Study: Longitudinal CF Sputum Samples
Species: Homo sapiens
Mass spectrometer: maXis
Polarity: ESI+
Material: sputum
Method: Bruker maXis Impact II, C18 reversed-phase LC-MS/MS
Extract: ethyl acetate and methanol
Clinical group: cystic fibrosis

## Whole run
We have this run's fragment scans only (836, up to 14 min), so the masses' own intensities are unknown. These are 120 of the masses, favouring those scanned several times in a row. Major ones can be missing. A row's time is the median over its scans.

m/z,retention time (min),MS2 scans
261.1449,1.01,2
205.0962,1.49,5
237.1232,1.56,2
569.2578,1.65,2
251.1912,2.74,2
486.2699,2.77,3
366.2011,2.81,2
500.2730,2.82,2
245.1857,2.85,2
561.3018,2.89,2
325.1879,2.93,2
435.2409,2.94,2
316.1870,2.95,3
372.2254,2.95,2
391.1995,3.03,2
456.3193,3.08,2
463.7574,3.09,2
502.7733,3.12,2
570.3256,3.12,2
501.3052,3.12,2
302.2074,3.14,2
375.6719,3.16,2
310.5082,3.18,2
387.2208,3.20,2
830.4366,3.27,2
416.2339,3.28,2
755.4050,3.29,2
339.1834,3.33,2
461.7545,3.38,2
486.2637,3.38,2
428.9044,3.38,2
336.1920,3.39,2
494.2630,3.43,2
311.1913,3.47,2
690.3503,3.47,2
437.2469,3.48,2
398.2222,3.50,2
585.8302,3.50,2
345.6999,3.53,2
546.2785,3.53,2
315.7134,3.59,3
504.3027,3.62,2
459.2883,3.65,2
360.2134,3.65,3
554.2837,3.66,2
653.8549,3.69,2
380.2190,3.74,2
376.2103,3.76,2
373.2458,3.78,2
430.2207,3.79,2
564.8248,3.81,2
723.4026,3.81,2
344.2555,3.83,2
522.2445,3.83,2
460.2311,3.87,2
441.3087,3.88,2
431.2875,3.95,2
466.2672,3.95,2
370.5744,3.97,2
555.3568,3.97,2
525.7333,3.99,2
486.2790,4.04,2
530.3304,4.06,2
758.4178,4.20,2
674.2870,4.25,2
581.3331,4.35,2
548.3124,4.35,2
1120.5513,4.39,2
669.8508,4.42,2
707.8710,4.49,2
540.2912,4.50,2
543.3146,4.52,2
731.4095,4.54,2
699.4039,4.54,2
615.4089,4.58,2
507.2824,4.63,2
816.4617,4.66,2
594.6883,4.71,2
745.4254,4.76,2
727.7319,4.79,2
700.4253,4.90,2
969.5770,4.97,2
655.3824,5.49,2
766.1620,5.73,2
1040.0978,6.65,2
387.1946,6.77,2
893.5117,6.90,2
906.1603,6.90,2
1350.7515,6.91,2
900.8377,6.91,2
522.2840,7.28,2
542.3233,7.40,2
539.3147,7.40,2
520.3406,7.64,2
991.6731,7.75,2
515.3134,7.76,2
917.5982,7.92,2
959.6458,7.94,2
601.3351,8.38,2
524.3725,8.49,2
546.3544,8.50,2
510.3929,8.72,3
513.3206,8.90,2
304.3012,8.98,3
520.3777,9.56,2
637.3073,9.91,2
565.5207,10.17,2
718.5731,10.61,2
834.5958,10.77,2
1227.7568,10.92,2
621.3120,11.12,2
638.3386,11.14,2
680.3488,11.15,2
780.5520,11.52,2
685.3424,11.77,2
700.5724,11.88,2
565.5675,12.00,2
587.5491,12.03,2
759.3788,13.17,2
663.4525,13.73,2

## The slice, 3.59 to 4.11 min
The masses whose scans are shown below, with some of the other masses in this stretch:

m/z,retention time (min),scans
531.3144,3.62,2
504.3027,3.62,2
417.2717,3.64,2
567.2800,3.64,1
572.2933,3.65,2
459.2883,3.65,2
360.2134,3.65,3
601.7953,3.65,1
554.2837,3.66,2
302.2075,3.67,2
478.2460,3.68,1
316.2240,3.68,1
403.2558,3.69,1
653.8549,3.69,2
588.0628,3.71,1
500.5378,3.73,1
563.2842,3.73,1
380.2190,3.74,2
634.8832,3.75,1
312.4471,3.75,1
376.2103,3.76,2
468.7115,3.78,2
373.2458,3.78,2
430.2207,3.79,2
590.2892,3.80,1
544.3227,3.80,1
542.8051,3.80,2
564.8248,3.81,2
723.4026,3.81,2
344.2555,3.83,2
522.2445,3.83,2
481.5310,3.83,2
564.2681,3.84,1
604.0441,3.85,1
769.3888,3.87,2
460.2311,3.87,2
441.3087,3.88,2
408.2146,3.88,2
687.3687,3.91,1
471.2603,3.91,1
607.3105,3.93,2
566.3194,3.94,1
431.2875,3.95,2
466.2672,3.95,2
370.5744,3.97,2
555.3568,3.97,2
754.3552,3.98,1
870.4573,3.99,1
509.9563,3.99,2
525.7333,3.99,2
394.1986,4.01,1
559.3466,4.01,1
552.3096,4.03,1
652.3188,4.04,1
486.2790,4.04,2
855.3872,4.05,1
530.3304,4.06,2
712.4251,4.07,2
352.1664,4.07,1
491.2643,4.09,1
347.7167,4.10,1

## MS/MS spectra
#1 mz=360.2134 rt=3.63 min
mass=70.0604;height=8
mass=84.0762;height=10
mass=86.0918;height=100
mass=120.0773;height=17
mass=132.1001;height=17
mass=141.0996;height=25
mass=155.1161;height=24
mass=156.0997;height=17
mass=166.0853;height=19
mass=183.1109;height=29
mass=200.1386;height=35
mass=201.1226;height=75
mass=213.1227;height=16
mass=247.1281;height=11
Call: Composition C16H30N3O6+; not identified further. Confidence 1.00. Class: Polypeptides.
Assigned peaks: 247.1281 C10H19N2O5+; 213.1227 C10H17N2O3+; 200.1386 C9H18N3O2+; 183.1109 C9H15N2O2+; 166.0853 C9H12NO2+; 155.1161 C8H15N2O+

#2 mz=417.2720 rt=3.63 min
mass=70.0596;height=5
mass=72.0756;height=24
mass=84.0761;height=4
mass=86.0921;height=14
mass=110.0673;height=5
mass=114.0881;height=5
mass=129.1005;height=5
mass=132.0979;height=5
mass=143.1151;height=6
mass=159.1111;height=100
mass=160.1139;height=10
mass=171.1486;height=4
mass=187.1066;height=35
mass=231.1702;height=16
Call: Ion C19H37N4O6+, likely [M+H]+ of C19H36N4O6; structure open. A better scan would help confirm this. Confidence 0.91.
Assigned peaks: 231.1702 C11H23N2O3+; 187.1066 C8H15N2O3+; 159.1111 C7H15N2O2+
Chance of each structure for C19H36N4O6 [M+H]+: CC(C)CC(NC(=O)C(NC(=O)C(NC(=O)C(N)CO)C(C)C)C(C)C)C(=O)O (in silico) 0.10; CCC(C)C(NC(=O)C(NC(=O)C(NC(=O)C(N)CO)C(C)C)C(C)C)C(=O)O (in silico) 0.04; something else 0.86

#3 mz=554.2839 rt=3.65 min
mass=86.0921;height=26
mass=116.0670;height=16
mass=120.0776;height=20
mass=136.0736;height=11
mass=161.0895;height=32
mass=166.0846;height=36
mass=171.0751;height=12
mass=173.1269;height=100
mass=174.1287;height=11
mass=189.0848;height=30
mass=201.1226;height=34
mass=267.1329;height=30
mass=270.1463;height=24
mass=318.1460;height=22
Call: Ion C25H40N5O9+, likely [M+H]+ of C25H39N5O9; structure open. Confidence 0.88.
Assigned peaks: 267.1329 C13H19N2O4+; 171.0751 C7H11N2O3+
Chance of each structure for C25H39N5O9 [M+H]+: CC(C)CC(NC(=O)C(N)CO)C(=O)NC(CO)C(=O)NC(C(=O)NC(Cc1ccccc1)C(=O)O)C(C)O (in silico) 0.07; CCC(C)C(NC(=O)C(N)CO)C(=O)NC(CO)C(=O)NC(C(=O)NC(Cc1ccccc1)C(=O)O)C(C)O (in silico) 0.04; something else 0.89

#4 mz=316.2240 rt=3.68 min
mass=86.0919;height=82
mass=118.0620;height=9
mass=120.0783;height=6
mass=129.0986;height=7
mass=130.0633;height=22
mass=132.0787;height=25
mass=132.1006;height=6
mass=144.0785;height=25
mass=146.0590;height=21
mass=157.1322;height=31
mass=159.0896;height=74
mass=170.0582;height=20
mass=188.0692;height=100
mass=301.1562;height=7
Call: Ion C15H30N3O4+, likely [M+H]+ of C15H29N3O4; structure open. Confidence 0.94.
Assigned peaks: 170.0582 C11H8NO+; 157.1322 C8H17N2O+; 146.0590 C9H8NO+; 132.1006 C6H14NO2+
Chance of each structure for C15H29N3O4 [M+H]+: Leu-Ala-Leu, CC(C)CC(N)C(=O)NC(C)C(=O)NC(CC(C)C)C(=O)O 0.13; Leu-Ala-Ile, CCC(C)C(NC(=O)C(C)NC(=O)C(N)CC(C)C)C(=O)O 0.04; Ile-Ala-Leu, CCC(C)C(N)C(=O)NC(C)C(=O)NC(CC(C)C)C(=O)O 0.04; Ile-Ala-Ile, CCC(C)C(N)C(=O)NC(C)C(=O)NC(C(=O)O)C(C)CC 0.03; something else 0.76

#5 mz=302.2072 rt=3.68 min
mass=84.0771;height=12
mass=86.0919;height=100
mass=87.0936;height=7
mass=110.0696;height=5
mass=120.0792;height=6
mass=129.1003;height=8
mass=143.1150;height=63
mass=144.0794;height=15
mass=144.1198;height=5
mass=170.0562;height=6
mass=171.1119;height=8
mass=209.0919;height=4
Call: Ion formula probably C14H28N3O4+. The call may need more than this one scan. Some main peaks are unassigned, so the spectrum may be mixed.

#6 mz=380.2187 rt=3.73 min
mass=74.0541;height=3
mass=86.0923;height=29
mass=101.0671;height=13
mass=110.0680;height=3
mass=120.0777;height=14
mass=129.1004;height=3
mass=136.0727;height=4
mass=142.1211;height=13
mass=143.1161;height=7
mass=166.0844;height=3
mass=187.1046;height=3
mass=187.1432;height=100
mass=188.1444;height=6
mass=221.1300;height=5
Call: Ion C19H30N3O5+, likely [M+H]+ of C19H29N3O5; structure open. Confidence 0.97. Class: Polypeptides.
Assigned peaks: 221.1300 C17H17+; 187.1432 C9H19N2O2+; 142.1211 C8H16NO+
Chance of each structure for C19H29N3O5 [M+H]+: Thr-Ile-Phe, CCC(C)C(NC(=O)C(N)C(C)O)C(=O)NC(Cc1ccccc1)C(=O)O 0.44; Thr-Leu-Phe, CC(C)CC(NC(=O)C(N)C(C)O)C(=O)NC(Cc1ccccc1)C(=O)O 0.07; something else 0.49

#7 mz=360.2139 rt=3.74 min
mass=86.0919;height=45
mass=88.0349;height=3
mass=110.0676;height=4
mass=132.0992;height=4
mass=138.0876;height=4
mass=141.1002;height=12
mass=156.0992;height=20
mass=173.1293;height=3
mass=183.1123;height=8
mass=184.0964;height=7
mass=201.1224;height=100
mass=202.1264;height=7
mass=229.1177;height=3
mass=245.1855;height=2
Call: Ion formula probably C16H30N3O6+. A better scan would help confirm this. Confidence 0.74.
Assigned peaks: 184.0964 C9H14NO3+; 183.1123 C9H15N2O2+
Chance of each structure for C16H29N3O6 [M+H]+: Asp-Ile-Leu, CCC(C)C(NC(=O)C(N)CC(=O)O)C(=O)NC(CC(C)C)C(=O)O 0.09; Asp-Ile-Ile, CCC(C)C(NC(=O)C(NC(=O)C(N)CC(=O)O)C(C)CC)C(=O)O 0.07; Asp-Leu-Leu, CC(C)CC(NC(=O)C(CC(C)C)NC(=O)C(N)CC(=O)O)C(=O)O 0.07; Leu-Asp-Leu, CC(C)CC(N)C(=O)NC(CC(=O)O)C(=O)NC(CC(C)C)C(=O)O 0.05; Asp-Leu-Ile, CCC(C)C(NC(=O)C(CC(C)C)NC(=O)C(N)CC(=O)O)C(=O)O 0.03; something else 0.69

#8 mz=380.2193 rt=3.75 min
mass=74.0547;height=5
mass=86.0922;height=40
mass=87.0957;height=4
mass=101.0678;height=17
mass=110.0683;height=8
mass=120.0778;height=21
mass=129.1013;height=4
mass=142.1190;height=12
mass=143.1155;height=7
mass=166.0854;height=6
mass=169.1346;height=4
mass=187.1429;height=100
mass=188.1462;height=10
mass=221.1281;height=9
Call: [M+H]+ of C19H29N3O5; a weak lead is Thr-Ile-Phe, CCC(C)C(NC(=O)C(N)C(C)O)C(=O)NC(Cc1ccccc1)C(=O)O or something close to it. Confidence 0.52. Class: Polypeptides. A better scan would help confirm this.
Assigned peaks: 221.1281 C12H17N2O2+; 187.1429 C9H19N2O2+; 166.0854 C9H12NO2+
Chance of each structure for C19H29N3O5 [M+H]+: Thr-Ile-Phe, CCC(C)C(NC(=O)C(N)C(C)O)C(=O)NC(Cc1ccccc1)C(=O)O 0.07; Ile-Thr-Phe, CCC(C)C(N)C(=O)NC(C(=O)NC(Cc1ccccc1)C(=O)O)C(C)O 0.04; Leu-Thr-Phe, CC(C)CC(N)C(=O)NC(C(=O)NC(Cc1ccccc1)C(=O)O)C(C)O 0.04; Thr-Leu-Phe, CC(C)CC(NC(=O)C(N)C(C)O)C(=O)NC(Cc1ccccc1)C(=O)O 0.03; something else 0.82

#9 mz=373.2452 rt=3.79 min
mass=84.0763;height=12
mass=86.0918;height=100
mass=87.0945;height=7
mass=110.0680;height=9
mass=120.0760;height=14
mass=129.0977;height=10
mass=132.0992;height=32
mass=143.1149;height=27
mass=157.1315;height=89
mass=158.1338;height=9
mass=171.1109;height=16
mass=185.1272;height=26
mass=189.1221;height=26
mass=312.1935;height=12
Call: Composition C17H33N4O5+; not identified further. A better scan would help confirm this. Some main peaks are unassigned, so the spectrum may be mixed.

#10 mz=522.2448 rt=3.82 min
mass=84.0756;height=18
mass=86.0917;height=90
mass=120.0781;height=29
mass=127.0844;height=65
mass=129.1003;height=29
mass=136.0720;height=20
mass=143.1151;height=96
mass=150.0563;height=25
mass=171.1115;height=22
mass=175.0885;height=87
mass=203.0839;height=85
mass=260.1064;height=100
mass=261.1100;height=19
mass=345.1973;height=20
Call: Ion formula probably C21H40N5O6S2+. Confidence 0.69.
Assigned peaks: 175.0885 C7H15N2OS+; 171.1115 C8H15N2O2+

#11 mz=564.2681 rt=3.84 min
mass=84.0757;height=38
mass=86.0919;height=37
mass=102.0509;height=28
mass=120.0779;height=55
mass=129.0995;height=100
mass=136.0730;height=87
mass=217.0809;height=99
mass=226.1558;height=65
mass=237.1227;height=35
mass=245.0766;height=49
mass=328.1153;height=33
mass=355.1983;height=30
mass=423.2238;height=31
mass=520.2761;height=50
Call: Precursor loses CO2 to 520.2761.

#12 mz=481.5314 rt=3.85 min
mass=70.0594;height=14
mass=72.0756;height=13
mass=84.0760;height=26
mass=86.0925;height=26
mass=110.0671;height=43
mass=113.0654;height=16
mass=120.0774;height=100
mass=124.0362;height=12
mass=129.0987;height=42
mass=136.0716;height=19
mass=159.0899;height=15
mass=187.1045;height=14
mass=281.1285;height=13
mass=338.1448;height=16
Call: No confident match or formula.

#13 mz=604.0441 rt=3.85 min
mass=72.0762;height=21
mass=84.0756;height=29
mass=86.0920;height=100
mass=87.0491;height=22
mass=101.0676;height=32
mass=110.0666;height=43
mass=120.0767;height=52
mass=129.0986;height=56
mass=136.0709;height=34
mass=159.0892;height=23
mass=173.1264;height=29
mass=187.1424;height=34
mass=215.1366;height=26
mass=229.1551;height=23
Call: Not annotated.

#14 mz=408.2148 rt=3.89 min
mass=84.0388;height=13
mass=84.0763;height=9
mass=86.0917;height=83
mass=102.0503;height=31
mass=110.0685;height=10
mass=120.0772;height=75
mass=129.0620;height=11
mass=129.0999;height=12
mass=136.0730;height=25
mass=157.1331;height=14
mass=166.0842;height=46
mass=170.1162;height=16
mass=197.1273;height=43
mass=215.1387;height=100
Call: [M+H]+ of C20H29N3O6; a weak lead is Glu-Ile-Phe, CCC(C)C(NC(=O)C(N)CCC(=O)O)C(=O)NC(Cc1ccccc1)C(=O)O or something close to it. Confidence 0.53. Class: Polypeptides.
Assigned peaks: 197.1273 C10H17N2O2+; 170.1162 C9H16NO2+; 157.1331 C8H17N2O+

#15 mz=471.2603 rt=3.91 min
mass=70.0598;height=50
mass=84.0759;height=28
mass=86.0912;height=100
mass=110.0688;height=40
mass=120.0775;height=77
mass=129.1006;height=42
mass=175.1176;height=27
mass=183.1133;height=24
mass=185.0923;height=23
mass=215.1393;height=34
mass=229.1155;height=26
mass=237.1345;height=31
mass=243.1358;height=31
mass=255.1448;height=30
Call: No annotation.

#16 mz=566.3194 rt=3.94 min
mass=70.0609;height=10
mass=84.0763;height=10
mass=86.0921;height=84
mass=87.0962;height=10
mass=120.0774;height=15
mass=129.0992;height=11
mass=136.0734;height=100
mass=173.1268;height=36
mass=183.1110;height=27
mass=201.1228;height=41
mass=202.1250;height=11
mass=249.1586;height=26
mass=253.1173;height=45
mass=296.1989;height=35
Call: Ion C27H44N5O8+, likely [M+H]+ of C27H43N5O8; structure open. Confidence 0.94.
Assigned peaks: 296.1989 C20H26NO+; 253.1173 C12H17N2O4+; 249.1586 C14H21N2O2+
Chance of each structure for C27H43N5O8 [M+H]+: CC(C)CC(N)C(=O)NC(CO)C(=O)NC(CC(C)C)C(=O)NC(Cc1ccc(O)cc1)C(=O)NC(C)C(=O)O 0.08; CC(C)CC(NC(=O)C(N)CO)C(=O)NC(CC(C)C)C(=O)NC(Cc1ccc(O)cc1)C(=O)NC(C)C(=O)O (in silico) 0.04; something else 0.88

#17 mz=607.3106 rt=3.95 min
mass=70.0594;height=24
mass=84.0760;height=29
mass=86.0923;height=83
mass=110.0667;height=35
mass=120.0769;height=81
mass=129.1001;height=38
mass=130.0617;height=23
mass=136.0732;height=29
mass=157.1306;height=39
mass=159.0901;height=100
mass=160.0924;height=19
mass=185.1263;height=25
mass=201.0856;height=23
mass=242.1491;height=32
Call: Ion C28H43N6O9+, likely [M+H]+ of C28H42N6O9; structure open. A better scan would help confirm this. Confidence 0.75.
Assigned peaks: 242.1491 C11H20N3O3+; 201.0856 C8H13N2O4+; 159.0901 C10H11N2+; 130.0617 C4H8N3O2+

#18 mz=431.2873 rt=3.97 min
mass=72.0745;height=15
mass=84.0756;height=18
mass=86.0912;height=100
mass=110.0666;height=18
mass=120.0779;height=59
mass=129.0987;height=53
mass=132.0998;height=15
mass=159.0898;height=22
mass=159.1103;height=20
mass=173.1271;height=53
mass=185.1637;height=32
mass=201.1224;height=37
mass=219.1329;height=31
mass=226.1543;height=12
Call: Ion C20H39N4O6+, likely [M+H]+ of C20H38N4O6; structure open. A better scan would help confirm this. Confidence 0.86.
Assigned peaks: 226.1543 C11H20N3O2+; 219.1329 C9H19N2O4+; 185.1637 C10H21N2O+; 173.1271 C8H17N2O2+

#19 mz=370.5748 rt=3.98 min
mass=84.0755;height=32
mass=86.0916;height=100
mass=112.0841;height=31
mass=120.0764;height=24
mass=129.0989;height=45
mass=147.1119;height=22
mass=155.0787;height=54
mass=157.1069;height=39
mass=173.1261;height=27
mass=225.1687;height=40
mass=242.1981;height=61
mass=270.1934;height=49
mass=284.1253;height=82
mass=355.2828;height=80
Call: Low-mass fragments fit 147.1119 C6H15N2O2+.

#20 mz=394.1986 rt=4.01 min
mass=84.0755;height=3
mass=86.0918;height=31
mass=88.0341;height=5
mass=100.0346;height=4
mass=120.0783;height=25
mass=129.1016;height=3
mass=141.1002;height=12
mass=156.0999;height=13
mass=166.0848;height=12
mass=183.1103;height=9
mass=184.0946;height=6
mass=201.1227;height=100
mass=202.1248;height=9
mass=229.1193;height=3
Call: Ion C19H28N3O6+, likely [M+H]+ of C19H27N3O6; structure open. A better scan would help confirm this. Confidence 0.93.
Assigned peaks: 166.0848 C9H12NO2+

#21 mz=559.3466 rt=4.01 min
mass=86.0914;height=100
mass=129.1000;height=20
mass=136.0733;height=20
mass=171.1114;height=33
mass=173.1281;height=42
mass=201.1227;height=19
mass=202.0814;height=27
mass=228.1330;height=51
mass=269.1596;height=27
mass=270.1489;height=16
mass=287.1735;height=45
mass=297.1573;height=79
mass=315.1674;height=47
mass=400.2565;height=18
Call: Ion C25H47N6O8+, likely [M+H]+ of C25H46N6O8; structure open. Confidence 0.95. Class: Carboxylic acids and derivatives.
Assigned peaks: 287.1735 C17H23N2O2+; 270.1489 C17H20NO2+; 228.1330 C10H18N3O3+; 202.0814 C7H12N3O4+; 173.1281 C8H17N2O2+; 171.1114 C8H15N2O2+

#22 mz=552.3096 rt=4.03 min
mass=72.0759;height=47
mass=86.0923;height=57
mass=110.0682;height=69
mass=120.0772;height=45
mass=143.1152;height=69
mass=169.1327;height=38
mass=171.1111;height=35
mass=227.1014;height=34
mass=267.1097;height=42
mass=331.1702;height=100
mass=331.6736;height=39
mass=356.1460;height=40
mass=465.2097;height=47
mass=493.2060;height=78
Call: Ion C23H43N7NaO7+, likely [M+Na]+ of C23H43N7O7; structure open. This ion alone may not settle the call. Confidence 0.78.
Assigned peaks: 356.1460 C15H22N3O7+; 169.1327 C9H17N2O+; 110.0682 C3H9N3Na+

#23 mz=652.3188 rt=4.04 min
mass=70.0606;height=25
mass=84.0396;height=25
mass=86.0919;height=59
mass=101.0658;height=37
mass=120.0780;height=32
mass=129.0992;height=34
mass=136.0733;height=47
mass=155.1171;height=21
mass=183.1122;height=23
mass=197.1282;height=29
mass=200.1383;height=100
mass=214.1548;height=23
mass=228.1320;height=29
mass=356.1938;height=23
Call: Ion formula probably C30H46N5O11+. The call may need more than this one scan. Confidence 0.53.
Assigned peaks: 228.1320 C10H18N3O3+; 214.1548 C10H20N3O2+; 200.1383 C9H18N3O2+; 197.1282 C10H17N2O2+; 183.1122 C9H15N2O2+; 155.1171 C8H15N2O+

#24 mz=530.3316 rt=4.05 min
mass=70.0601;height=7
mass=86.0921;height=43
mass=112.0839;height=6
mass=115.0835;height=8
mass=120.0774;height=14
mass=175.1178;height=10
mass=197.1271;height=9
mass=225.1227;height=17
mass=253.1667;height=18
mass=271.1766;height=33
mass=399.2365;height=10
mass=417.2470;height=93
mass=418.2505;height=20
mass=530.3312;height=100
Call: Appears at about the same time as scan 22, and the two masses fit one molecule, C23H43N7O7, as [M+Na]+ there and [M+H]+ here. So this ion is probably C23H44N7O7+.
Assigned peaks: 530.3312 precursor; 271.1766 C12H23N4O3+; 225.1227 C11H17N2O3+; 197.1271 C10H17N2O2+; 175.1178 C6H15N4O2+

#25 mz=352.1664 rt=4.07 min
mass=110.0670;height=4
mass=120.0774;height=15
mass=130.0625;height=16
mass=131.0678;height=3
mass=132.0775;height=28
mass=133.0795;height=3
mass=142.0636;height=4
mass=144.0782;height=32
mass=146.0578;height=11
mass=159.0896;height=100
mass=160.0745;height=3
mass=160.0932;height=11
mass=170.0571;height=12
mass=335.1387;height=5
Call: [M+H]+, C20H21N3O3, NC(Cc1c[nH]c2ccccc12)C(=O)NC(Cc1ccccc1)C(=O)O, Trp-Phe [level 2]. Belongs to Carboxylic acids and derivatives.
Assigned peaks: 335.1387 C20H19N2O3+; 142.0636 C10H8N+

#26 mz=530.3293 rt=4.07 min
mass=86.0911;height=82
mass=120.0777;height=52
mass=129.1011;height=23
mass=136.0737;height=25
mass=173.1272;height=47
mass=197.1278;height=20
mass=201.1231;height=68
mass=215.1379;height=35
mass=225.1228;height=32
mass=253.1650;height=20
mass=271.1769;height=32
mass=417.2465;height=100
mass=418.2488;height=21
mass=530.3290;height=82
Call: Appears at about the same time as scan 22, and the two masses fit one molecule, C23H43N7O7, as [M+Na]+ there and [M+H]+ here. So this ion is probably C23H44N7O7+.
Assigned peaks: 530.3290 precursor; 271.1769 C12H23N4O3+; 225.1228 C11H17N2O3+; 197.1278 C10H17N2O2+; 173.1272 C8H17N2O2+

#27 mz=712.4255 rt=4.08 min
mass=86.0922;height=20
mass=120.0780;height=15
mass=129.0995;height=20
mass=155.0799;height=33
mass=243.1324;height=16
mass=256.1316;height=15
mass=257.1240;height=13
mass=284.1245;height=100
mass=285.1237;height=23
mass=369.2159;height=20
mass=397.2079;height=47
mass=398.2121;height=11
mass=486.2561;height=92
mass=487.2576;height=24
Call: Ion C33H58N7O10+, likely [M+H]+ of C33H57N7O10; structure open. Confidence 0.89.
Assigned peaks: 486.2561 C21H36N5O8+; 369.2159 C22H29N2O3+; 285.1237 C16H17N2O3+; 243.1324 C11H19N2O4+

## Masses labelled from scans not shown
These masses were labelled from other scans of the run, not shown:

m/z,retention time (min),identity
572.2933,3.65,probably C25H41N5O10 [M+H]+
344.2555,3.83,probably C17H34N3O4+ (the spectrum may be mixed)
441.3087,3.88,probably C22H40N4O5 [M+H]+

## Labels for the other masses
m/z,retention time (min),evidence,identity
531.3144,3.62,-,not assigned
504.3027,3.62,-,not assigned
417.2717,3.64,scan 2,probably C19H36N4O6 [M+H]+
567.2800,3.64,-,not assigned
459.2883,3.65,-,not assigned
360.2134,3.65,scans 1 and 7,C16H30N3O6+
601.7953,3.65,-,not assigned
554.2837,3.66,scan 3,probably C25H39N5O9 [M+H]+
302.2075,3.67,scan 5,tentatively C14H28N3O4+ (the spectrum may be mixed)
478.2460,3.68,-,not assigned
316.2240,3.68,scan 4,probably C15H29N3O4 [M+H]+
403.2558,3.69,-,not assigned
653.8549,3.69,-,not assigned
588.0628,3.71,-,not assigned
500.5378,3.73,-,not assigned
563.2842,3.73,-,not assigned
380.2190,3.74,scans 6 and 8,"tentatively Thr-Ile-Phe or an isomer, C19H29N3O5 [M+H]+"
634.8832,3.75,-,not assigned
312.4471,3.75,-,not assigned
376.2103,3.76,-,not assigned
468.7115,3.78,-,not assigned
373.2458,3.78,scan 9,probably C17H33N4O5+ (the spectrum may be mixed)
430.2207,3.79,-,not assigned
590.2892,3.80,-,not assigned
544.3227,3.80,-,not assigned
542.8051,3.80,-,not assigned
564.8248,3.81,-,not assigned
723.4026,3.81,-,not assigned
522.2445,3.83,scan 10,tentatively C21H40N5O6S2+
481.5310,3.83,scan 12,not assigned
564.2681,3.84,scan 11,not assigned
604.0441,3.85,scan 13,not assigned
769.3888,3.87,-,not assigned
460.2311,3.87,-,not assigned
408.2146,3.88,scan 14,"tentatively Glu-Ile-Phe or an isomer, C20H29N3O6 [M+H]+"
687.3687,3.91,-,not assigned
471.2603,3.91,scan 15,not assigned
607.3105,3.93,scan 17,probably C28H42N6O9 [M+H]+
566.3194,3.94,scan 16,probably C27H43N5O8 [M+H]+
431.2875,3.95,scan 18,probably C20H38N4O6 [M+H]+
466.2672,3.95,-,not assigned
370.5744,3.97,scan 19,not assigned
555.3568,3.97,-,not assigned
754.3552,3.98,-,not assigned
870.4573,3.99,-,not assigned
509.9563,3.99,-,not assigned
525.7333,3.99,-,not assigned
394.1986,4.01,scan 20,probably C19H27N3O6 [M+H]+
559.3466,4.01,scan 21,probably C25H46N6O8 [M+H]+
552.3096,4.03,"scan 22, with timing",probably [M+Na]+ of the molecule that gives 530.3304 (C23H43N7O7)
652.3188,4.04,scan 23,tentatively C30H46N5O11+
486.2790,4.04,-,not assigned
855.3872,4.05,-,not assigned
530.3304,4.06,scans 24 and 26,probably C23H43N7O7 [M+H]+
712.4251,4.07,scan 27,probably C33H57N7O10 [M+H]+
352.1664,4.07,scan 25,"putatively Trp-Phe, C20H21N3O3 [M+H]+"
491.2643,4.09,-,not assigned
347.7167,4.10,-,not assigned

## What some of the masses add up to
- At 4.06 min, 2 masses probably come from one molecule, C23H43N7O7: 530.3304 [M+H]+ and 552.3096 [M+Na]+.